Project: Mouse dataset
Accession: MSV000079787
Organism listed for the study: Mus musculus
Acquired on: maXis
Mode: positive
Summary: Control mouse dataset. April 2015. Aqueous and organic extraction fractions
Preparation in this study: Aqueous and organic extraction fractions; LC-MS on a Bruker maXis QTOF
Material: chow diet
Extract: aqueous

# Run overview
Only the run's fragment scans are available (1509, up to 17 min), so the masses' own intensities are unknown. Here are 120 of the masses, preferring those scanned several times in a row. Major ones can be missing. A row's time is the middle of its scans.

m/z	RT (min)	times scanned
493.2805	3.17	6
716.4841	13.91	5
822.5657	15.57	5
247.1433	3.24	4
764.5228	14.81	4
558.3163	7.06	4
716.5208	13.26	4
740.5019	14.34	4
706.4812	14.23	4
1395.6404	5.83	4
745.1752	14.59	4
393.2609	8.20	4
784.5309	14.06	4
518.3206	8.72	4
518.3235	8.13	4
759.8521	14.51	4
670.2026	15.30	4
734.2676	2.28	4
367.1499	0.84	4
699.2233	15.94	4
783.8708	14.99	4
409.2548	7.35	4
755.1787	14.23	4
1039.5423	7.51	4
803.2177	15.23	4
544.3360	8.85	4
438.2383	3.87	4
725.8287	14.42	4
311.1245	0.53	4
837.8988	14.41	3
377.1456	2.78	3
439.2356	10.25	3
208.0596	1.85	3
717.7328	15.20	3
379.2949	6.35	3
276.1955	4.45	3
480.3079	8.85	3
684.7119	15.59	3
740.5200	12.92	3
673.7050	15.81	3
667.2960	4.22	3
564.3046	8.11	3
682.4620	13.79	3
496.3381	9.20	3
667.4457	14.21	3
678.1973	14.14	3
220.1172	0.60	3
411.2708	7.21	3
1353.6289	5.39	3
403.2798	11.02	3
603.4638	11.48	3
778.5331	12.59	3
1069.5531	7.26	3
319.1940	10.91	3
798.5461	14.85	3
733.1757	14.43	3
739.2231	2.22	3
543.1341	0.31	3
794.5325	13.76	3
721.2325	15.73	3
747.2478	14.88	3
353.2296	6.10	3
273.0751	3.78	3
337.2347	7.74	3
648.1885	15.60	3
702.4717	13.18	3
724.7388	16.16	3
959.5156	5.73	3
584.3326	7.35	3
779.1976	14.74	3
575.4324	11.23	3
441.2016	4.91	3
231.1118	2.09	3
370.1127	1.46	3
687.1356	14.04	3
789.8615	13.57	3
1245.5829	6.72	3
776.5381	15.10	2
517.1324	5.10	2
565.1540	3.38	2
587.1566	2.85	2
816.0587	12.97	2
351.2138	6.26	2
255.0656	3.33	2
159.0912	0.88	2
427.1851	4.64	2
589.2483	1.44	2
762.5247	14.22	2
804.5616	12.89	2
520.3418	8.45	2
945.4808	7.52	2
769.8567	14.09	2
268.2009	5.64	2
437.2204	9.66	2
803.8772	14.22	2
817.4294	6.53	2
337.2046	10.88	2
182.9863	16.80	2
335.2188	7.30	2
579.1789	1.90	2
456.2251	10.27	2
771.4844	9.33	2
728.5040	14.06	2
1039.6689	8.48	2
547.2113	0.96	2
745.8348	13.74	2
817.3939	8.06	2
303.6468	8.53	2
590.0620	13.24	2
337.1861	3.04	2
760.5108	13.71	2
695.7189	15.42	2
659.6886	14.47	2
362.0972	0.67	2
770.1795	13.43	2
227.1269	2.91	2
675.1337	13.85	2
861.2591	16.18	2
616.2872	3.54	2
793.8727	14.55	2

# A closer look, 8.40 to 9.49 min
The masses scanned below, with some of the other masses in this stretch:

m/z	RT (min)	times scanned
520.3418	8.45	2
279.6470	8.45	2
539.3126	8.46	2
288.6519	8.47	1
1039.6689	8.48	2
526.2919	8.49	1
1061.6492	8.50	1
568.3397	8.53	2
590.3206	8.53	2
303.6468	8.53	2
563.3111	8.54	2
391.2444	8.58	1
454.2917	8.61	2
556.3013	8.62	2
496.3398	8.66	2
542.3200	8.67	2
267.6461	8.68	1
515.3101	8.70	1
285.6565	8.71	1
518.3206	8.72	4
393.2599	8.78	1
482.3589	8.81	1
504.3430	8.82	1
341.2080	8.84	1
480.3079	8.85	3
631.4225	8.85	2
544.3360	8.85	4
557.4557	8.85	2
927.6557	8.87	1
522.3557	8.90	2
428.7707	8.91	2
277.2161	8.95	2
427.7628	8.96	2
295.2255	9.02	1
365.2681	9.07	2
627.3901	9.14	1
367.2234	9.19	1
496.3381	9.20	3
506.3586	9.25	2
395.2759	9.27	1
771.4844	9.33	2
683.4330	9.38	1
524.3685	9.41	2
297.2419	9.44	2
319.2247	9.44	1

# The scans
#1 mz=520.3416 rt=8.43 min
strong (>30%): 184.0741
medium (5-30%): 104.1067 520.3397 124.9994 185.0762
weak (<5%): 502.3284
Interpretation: Level 3: LPC 18:2 | C26H50NO7P | [M+H]+.
Annotated peaks: m/z 104.1067 C5H14NO+; m/z 124.9994 C2H6O4P+; m/z 520.3397 precursor

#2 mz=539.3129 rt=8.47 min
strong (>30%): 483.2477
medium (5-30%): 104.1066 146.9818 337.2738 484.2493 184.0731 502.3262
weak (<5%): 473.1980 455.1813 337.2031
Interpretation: Mass differences fit C4H8 to 483.2477. Low-mass fragments fit 104.1066 C5H14NO+. Commonly read as 104.1066 (choline), though other structures fit. Formula: undetermined. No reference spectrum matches.

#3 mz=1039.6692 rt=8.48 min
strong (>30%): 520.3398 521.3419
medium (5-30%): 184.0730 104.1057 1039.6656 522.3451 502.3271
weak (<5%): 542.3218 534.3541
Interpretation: Appears at about the same time as scan 1, and the two masses fit one molecule, C26H50NO7P, as [M+H]+ there and [2M+H]+ here. So this ion is probably C52H101N2O14P2+.

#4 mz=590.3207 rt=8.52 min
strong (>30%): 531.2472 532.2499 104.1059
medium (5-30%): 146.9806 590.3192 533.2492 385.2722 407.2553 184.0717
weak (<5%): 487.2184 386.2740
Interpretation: A weak lead: LPC 22:6, C30H50NO7P, [M+Na]+. (p = 0.62).
Annotated peaks: m/z 104.1059 C5H14NO+; m/z 146.9806 C2H5NaO4P+; m/z 531.2472 C27H41NaO7P+ (C3H9N lost); m/z 590.3192 precursor

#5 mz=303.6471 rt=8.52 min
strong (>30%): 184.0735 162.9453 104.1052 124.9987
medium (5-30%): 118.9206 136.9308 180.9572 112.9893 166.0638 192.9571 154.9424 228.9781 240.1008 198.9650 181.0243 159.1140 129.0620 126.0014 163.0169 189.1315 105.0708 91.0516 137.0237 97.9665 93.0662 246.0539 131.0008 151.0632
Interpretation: Formula: undetermined. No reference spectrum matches.

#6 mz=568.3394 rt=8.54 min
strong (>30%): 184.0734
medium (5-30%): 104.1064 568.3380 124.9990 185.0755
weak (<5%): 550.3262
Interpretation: Appears at about the same time as scan 4, and the two masses fit one molecule, C30H50NO7P, as [M+Na]+ there and [M+H]+ here. LPC 22:6, C30H50NO7P, [M+H]+; lysophosphatidylcholine by its class-specific fragments. The chain is known only by its carbons and double bonds.
Annotated peaks: m/z 104.1064 C5H14NO+; m/z 124.9990 C2H6O4P+; m/z 184.0734 C5H15NO4P+; m/z 568.3380 precursor

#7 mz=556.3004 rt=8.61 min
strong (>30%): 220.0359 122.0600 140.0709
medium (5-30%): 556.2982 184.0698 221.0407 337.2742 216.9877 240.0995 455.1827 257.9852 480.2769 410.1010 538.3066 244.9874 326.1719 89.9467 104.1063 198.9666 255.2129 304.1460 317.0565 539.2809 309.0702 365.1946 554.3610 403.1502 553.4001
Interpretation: Low-mass fragments fit 140.0709 C7H10NO2+, 122.0600 C7H8NO+, 104.1063 C5H14NO+. Formula: undetermined. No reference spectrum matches.

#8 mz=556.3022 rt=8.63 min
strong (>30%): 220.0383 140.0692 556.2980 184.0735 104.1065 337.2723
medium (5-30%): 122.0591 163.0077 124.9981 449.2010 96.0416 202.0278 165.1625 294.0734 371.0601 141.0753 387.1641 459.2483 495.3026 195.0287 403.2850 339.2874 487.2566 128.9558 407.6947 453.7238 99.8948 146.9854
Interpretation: Best ion formula, uncertain: C28H47NO8P+. (p = 0.53).
Annotated peaks: m/z 104.1065 C5H14NO+; m/z 122.0591 C7H8NO+; m/z 140.0692 C7H10NO2+; m/z 165.1625 C12H21+; m/z 184.0735 C5H15NO4P+; m/z 195.0287 C9H7O5+; m/z 337.2723 C21H37O3+; m/z 339.2874 C21H39O3+; m/z 403.2850 C25H39O4+; m/z 459.2483 C23H40O7P+ (C5H7NO lost); m/z 556.2980 precursor

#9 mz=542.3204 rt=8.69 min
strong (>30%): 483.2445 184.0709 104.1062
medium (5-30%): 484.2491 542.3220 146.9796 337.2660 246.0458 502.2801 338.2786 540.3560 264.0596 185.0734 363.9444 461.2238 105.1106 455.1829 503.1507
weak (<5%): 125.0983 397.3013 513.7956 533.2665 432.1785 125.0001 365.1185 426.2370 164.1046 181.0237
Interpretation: Probably LPC 18:2, C26H50NO7P, as [M+Na]+. (p = 0.76).
Annotated peaks: m/z 104.1062 C5H14NO+; m/z 164.1046 C8H15NNaO+; m/z 181.0237 C3H11NaO5P+; m/z 264.0596 C7H16NNaO6P+; m/z 426.2370 C20H38NNaO5P+; m/z 483.2445 C23H41NaO7P+ (C3H9N lost); m/z 542.3220 precursor

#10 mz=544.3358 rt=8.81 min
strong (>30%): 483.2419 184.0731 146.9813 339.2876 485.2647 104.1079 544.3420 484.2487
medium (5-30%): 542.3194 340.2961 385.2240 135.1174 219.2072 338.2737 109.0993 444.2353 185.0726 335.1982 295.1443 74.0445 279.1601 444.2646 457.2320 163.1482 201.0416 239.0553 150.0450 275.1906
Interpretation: Best ion formula, uncertain: C26H52NNaO7P+. (p = 0.67). Likely class: Glycerophospholipids.
Annotated peaks: m/z 135.1174 C10H15+; m/z 146.9813 C2H5NaO4P+; m/z 163.1482 C12H19+; m/z 335.1982 C16H32O5P+; m/z 457.2320 C21H39NaO7P+ (C5H13N lost); m/z 485.2647 C23H43NaO7P+ (C3H9N lost); m/z 544.3420 precursor

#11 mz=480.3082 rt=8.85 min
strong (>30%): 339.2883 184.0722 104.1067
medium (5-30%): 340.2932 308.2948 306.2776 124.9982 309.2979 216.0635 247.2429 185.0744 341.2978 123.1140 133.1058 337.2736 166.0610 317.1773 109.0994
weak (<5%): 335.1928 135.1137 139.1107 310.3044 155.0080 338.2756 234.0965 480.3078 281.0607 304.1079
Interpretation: Ion formula C23H47NO7P+; adduct and structure open. (p = 1.00). Likely class: Glycerophospholipids.
Annotated peaks: m/z 104.1067 C5H14NO+; m/z 139.1107 C9H15O+; m/z 184.0722 C5H15NO4P+; m/z 247.2429 C18H31+; m/z 306.2776 C20H36NO+; m/z 308.2948 C20H38NO+; m/z 337.2736 C21H37O3+; m/z 339.2883 C21H39O3+; m/z 480.3078 precursor

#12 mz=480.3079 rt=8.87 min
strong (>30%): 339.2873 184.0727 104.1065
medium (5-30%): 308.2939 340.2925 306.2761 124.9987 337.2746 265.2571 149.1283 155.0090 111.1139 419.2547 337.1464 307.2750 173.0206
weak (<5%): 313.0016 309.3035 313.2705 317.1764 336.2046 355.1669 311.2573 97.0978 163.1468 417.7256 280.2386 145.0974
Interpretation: Ion formula C23H47NO7P+; adduct and structure open. (p = 1.00).
Annotated peaks: m/z 104.1065 C5H14NO+; m/z 124.9987 C2H6O4P+; m/z 155.0090 C3H8O5P+; m/z 163.1468 C12H19+; m/z 173.0206 C3H10O6P+; m/z 184.0727 C5H15NO4P+; m/z 306.2761 C20H36NO+; m/z 308.2939 C20H38NO+; m/z 311.2573 C19H35O3+; m/z 337.2746 C21H37O3+; m/z 339.2873 C21H39O3+; m/z 419.2547 C21H40O6P+ (C2H7NO lost)

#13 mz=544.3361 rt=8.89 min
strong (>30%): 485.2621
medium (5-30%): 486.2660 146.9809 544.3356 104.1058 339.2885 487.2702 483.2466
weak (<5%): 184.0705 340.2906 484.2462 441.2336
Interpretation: Likely formula C26H52NO7P ([M+Na]+, ion C26H52NNaO7P+). (p = 0.97). Likely class: Glycerophospholipids.
Annotated peaks: m/z 104.1058 C5H14NO+; m/z 146.9809 C2H5NaO4P+; m/z 339.2885 C21H39O3+; m/z 485.2621 C23H43NaO7P+ (C3H9N lost); m/z 544.3356 precursor

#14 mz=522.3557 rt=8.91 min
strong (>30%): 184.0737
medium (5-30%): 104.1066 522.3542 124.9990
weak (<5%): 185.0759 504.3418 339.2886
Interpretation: Elutes with scan 13, and the two masses fit one molecule, C26H52NO7P, as [M+Na]+ there and [M+H]+ here. Level 3: LPC 18:1 | C26H52NO7P | [M+H]+.
Annotated peaks: m/z 104.1066 C5H14NO+; m/z 124.9990 C2H6O4P+; m/z 184.0737 C5H15NO4P+; m/z 522.3542 precursor

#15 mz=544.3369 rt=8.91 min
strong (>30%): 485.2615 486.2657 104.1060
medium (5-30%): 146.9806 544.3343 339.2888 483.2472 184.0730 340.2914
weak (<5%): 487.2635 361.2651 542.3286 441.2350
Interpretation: Comes out with scan 14, and the two masses fit one molecule, C26H52NO7P, as [M+H]+ there and [M+Na]+ here. The ion is then C26H52NNaO7P+.
Annotated peaks: m/z 104.1060 C5H14NO+; m/z 146.9806 C2H5NaO4P+; m/z 339.2888 C21H39O3+; m/z 485.2615 C23H43NaO7P+ (C3H9N lost)

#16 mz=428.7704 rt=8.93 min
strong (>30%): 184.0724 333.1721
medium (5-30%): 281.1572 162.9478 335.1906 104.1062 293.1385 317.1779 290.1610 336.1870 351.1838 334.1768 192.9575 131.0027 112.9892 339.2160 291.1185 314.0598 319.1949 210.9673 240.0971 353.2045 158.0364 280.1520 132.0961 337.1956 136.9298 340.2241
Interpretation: Low-mass fragments fit 104.1062 C5H14NO+. Commonly read as 104.1062 (choline), though other structures fit. Formula: undetermined. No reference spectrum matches.

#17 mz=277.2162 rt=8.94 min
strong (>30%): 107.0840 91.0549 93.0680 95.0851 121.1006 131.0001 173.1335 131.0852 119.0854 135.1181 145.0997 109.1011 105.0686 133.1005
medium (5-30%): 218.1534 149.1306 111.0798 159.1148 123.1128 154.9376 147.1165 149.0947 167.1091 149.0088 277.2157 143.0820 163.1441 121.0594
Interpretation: Ion formula C18H29O2+; adduct and structure open. Much of the strong signal is not assigned to this ion.

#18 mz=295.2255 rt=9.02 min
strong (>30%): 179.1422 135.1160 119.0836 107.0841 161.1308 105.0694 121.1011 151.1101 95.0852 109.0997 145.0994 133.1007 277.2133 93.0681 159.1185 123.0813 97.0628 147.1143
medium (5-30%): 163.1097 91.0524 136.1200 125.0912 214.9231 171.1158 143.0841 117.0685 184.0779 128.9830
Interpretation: Ion formula C18H31O3+; adduct and structure open. A better scan would help confirm this. Much of the strong signal is not assigned to this ion.

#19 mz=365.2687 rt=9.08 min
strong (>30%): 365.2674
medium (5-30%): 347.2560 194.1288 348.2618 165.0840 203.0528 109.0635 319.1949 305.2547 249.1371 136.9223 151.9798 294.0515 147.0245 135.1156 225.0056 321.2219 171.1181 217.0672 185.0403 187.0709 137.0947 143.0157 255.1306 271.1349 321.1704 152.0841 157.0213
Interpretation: Best ion formula, uncertain: C22H37O4+.

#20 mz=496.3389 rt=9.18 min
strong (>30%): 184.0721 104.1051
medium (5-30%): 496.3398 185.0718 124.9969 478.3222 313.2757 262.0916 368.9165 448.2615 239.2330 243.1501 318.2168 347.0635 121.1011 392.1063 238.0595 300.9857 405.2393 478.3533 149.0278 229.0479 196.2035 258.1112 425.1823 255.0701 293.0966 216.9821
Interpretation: Ion formula C24H51NO7P+; adduct and structure open. (p = 1.00).
Annotated peaks: m/z 121.1011 C9H13+; m/z 184.0721 C5H15NO4P+; m/z 318.2168 C16H33NO3P+; m/z 496.3398 precursor

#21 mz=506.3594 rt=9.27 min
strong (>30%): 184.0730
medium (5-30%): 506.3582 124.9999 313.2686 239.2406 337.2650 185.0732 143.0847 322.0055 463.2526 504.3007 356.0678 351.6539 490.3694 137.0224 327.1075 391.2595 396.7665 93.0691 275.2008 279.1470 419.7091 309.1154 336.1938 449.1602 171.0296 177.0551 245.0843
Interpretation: Likely formula C26H52NO6P ([M+H]+, ion C26H53NO6P+). (p = 0.72).
Annotated peaks: m/z 93.0691 C7H9+; m/z 124.9999 C2H6O4P+; m/z 137.0224 C7H5O3+; m/z 143.0847 C11H11+; m/z 177.0551 C10H9O3+; m/z 184.0730 C5H15NO4P+; m/z 275.2008 C18H27O2+; m/z 336.1938 C15H31NO5P+; m/z 391.2595 C20H40O5P+; m/z 506.3582 precursor

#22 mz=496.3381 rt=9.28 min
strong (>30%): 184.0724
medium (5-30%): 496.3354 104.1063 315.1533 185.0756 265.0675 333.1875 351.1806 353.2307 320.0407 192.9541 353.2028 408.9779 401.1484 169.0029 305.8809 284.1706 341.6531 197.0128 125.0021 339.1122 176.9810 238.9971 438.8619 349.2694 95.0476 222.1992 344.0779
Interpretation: LPC 16:0, C24H50NO7P, [M+H]+; lysophosphatidylcholine by its class-specific fragments. The spectrum gives chain length, not branching or attachment site.
Annotated peaks: m/z 104.1063 C5H14NO+; m/z 184.0724 C5H15NO4P+; m/z 496.3354 precursor

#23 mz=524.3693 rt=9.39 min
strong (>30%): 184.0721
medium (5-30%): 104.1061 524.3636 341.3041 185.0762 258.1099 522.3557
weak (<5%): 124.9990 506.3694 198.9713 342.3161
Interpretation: Lipid: LPC 18:0 (C26H54NO7P, [M+H]+). Branching and the place of the chain on the backbone are not determined.
Annotated peaks: m/z 104.1061 C5H14NO+; m/z 184.0721 C5H15NO4P+; m/z 341.3041 C21H41O3+; m/z 524.3636 precursor

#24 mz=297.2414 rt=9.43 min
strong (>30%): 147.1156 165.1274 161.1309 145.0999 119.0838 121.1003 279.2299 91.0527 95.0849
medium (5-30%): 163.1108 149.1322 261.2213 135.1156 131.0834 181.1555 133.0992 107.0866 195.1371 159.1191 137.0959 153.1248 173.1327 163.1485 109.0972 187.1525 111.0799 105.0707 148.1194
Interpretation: Ion formula C18H33O3+; adduct and structure open. (p = 1.00).
Annotated peaks: m/z 95.0849 C7H11+; m/z 111.0799 C7H11O+; m/z 121.1003 C9H13+; m/z 135.1156 C10H15+; m/z 137.0959 C9H13O+; m/z 145.0999 C11H13+; m/z 147.1156 C11H15+; m/z 149.1322 C11H17+; m/z 161.1309 C12H17+; m/z 163.1108 C11H15O+; m/z 163.1485 C12H19+; m/z 165.1274 C11H17O+; m/z 195.1371 C12H19O2+; m/z 261.2213 C18H29O+ (2 H2O lost); m/z 279.2299 C18H31O2+ (H2O lost)

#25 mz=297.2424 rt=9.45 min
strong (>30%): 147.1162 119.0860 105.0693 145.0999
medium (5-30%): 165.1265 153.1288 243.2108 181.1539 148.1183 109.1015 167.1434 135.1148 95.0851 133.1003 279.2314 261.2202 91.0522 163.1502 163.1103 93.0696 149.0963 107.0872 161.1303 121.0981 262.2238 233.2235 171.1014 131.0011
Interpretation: Ion formula C18H33O3+; adduct and structure open. (p = 1.00).
Annotated peaks: m/z 93.0696 C7H9+; m/z 95.0851 C7H11+; m/z 105.0693 C8H9+; m/z 109.1015 C8H13+; m/z 119.0860 C9H11+; m/z 133.1003 C10H13+; m/z 145.0999 C11H13+; m/z 147.1162 C11H15+; m/z 149.0963 C10H13O+; m/z 163.1103 C11H15O+; m/z 165.1265 C11H17O+; m/z 167.1434 C11H19O+; m/z 171.1014 C9H15O3+; m/z 243.2108 C18H27+ (3 H2O lost); m/z 261.2202 C18H29O+ (2 H2O lost); m/z 279.2314 C18H31O2+ (H2O lost)

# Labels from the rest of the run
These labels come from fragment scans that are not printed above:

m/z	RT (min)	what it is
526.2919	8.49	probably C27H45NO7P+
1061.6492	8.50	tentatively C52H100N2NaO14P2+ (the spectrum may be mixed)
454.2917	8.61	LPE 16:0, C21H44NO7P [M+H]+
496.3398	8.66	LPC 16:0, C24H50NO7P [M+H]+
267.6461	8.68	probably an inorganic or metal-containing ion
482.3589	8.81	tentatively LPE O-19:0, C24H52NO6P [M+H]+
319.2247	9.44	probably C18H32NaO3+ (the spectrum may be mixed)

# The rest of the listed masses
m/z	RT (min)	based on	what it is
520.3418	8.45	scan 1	LPC 18:2, C26H50NO7P [M+H]+
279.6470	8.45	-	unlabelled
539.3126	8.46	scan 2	unlabelled
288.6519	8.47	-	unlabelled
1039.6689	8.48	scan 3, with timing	probably [2M+H]+ of the molecule that gives 520.3418 (LPC 18:2)
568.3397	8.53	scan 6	LPC 22:6, C30H50NO7P [M+H]+
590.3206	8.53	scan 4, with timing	probably [M+Na]+ of the molecule that gives 568.3397 (LPC 22:6)
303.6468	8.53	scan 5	unlabelled
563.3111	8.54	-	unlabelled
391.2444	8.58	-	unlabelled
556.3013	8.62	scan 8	tentatively C28H47NO8P+
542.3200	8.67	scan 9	likely LPC 18:2, C26H50NO7P [M+Na]+
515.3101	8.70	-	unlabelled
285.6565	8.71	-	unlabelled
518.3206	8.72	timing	probably [M+Na]+ of the molecule that gives 496.3398 (LPC 16:0)
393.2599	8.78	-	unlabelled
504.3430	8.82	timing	probably [M+H-H2O]+ of the molecule that gives 522.3557 (LPC 18:1)
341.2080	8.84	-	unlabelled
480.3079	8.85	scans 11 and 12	C23H47NO7P+
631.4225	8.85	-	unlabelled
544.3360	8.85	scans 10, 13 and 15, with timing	probably [M+Na]+ of the molecule that gives 522.3557 (LPC 18:1)
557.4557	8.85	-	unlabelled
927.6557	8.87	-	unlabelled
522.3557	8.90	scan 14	LPC 18:1, C26H52NO7P [M+H]+
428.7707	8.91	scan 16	unlabelled
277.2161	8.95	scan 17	probably C18H29O2+ (the spectrum may be mixed)
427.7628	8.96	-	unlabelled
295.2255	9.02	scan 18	probably C18H31O3+ (the spectrum may be mixed)
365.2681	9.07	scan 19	tentatively C22H37O4+
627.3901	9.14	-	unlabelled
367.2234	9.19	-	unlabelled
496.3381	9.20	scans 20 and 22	LPC 16:0, C24H50NO7P [M+H]+
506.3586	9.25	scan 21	probably C26H52NO6P [M+H]+
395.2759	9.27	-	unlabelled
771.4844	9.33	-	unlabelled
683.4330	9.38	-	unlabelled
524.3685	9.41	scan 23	LPC 18:0, C26H54NO7P [M+H]+
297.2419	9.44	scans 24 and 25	C18H33O3+

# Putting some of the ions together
- At 8.45 min, 2 masses probably come from one molecule, LPC 18:2 (C26H50NO7P): 520.3418 [M+H]+ and 1039.6689 [2M+H]+.
- At 8.53 min, 2 masses probably come from one molecule, LPC 22:6 (C30H50NO7P): 568.3397 [M+H]+ and 590.3206 [M+Na]+.
- At 8.66 min, 2 masses probably come from one molecule, LPC 16:0 (C24H50NO7P): 496.3398 [M+H]+ and 518.3206 [M+Na]+.
- At 8.90 min, 3 masses probably come from one molecule, LPC 18:1 (C26H52NO7P): 522.3557 [M+H]+, 544.3360 [M+Na]+ and 504.3430 [M+H-H2O]+.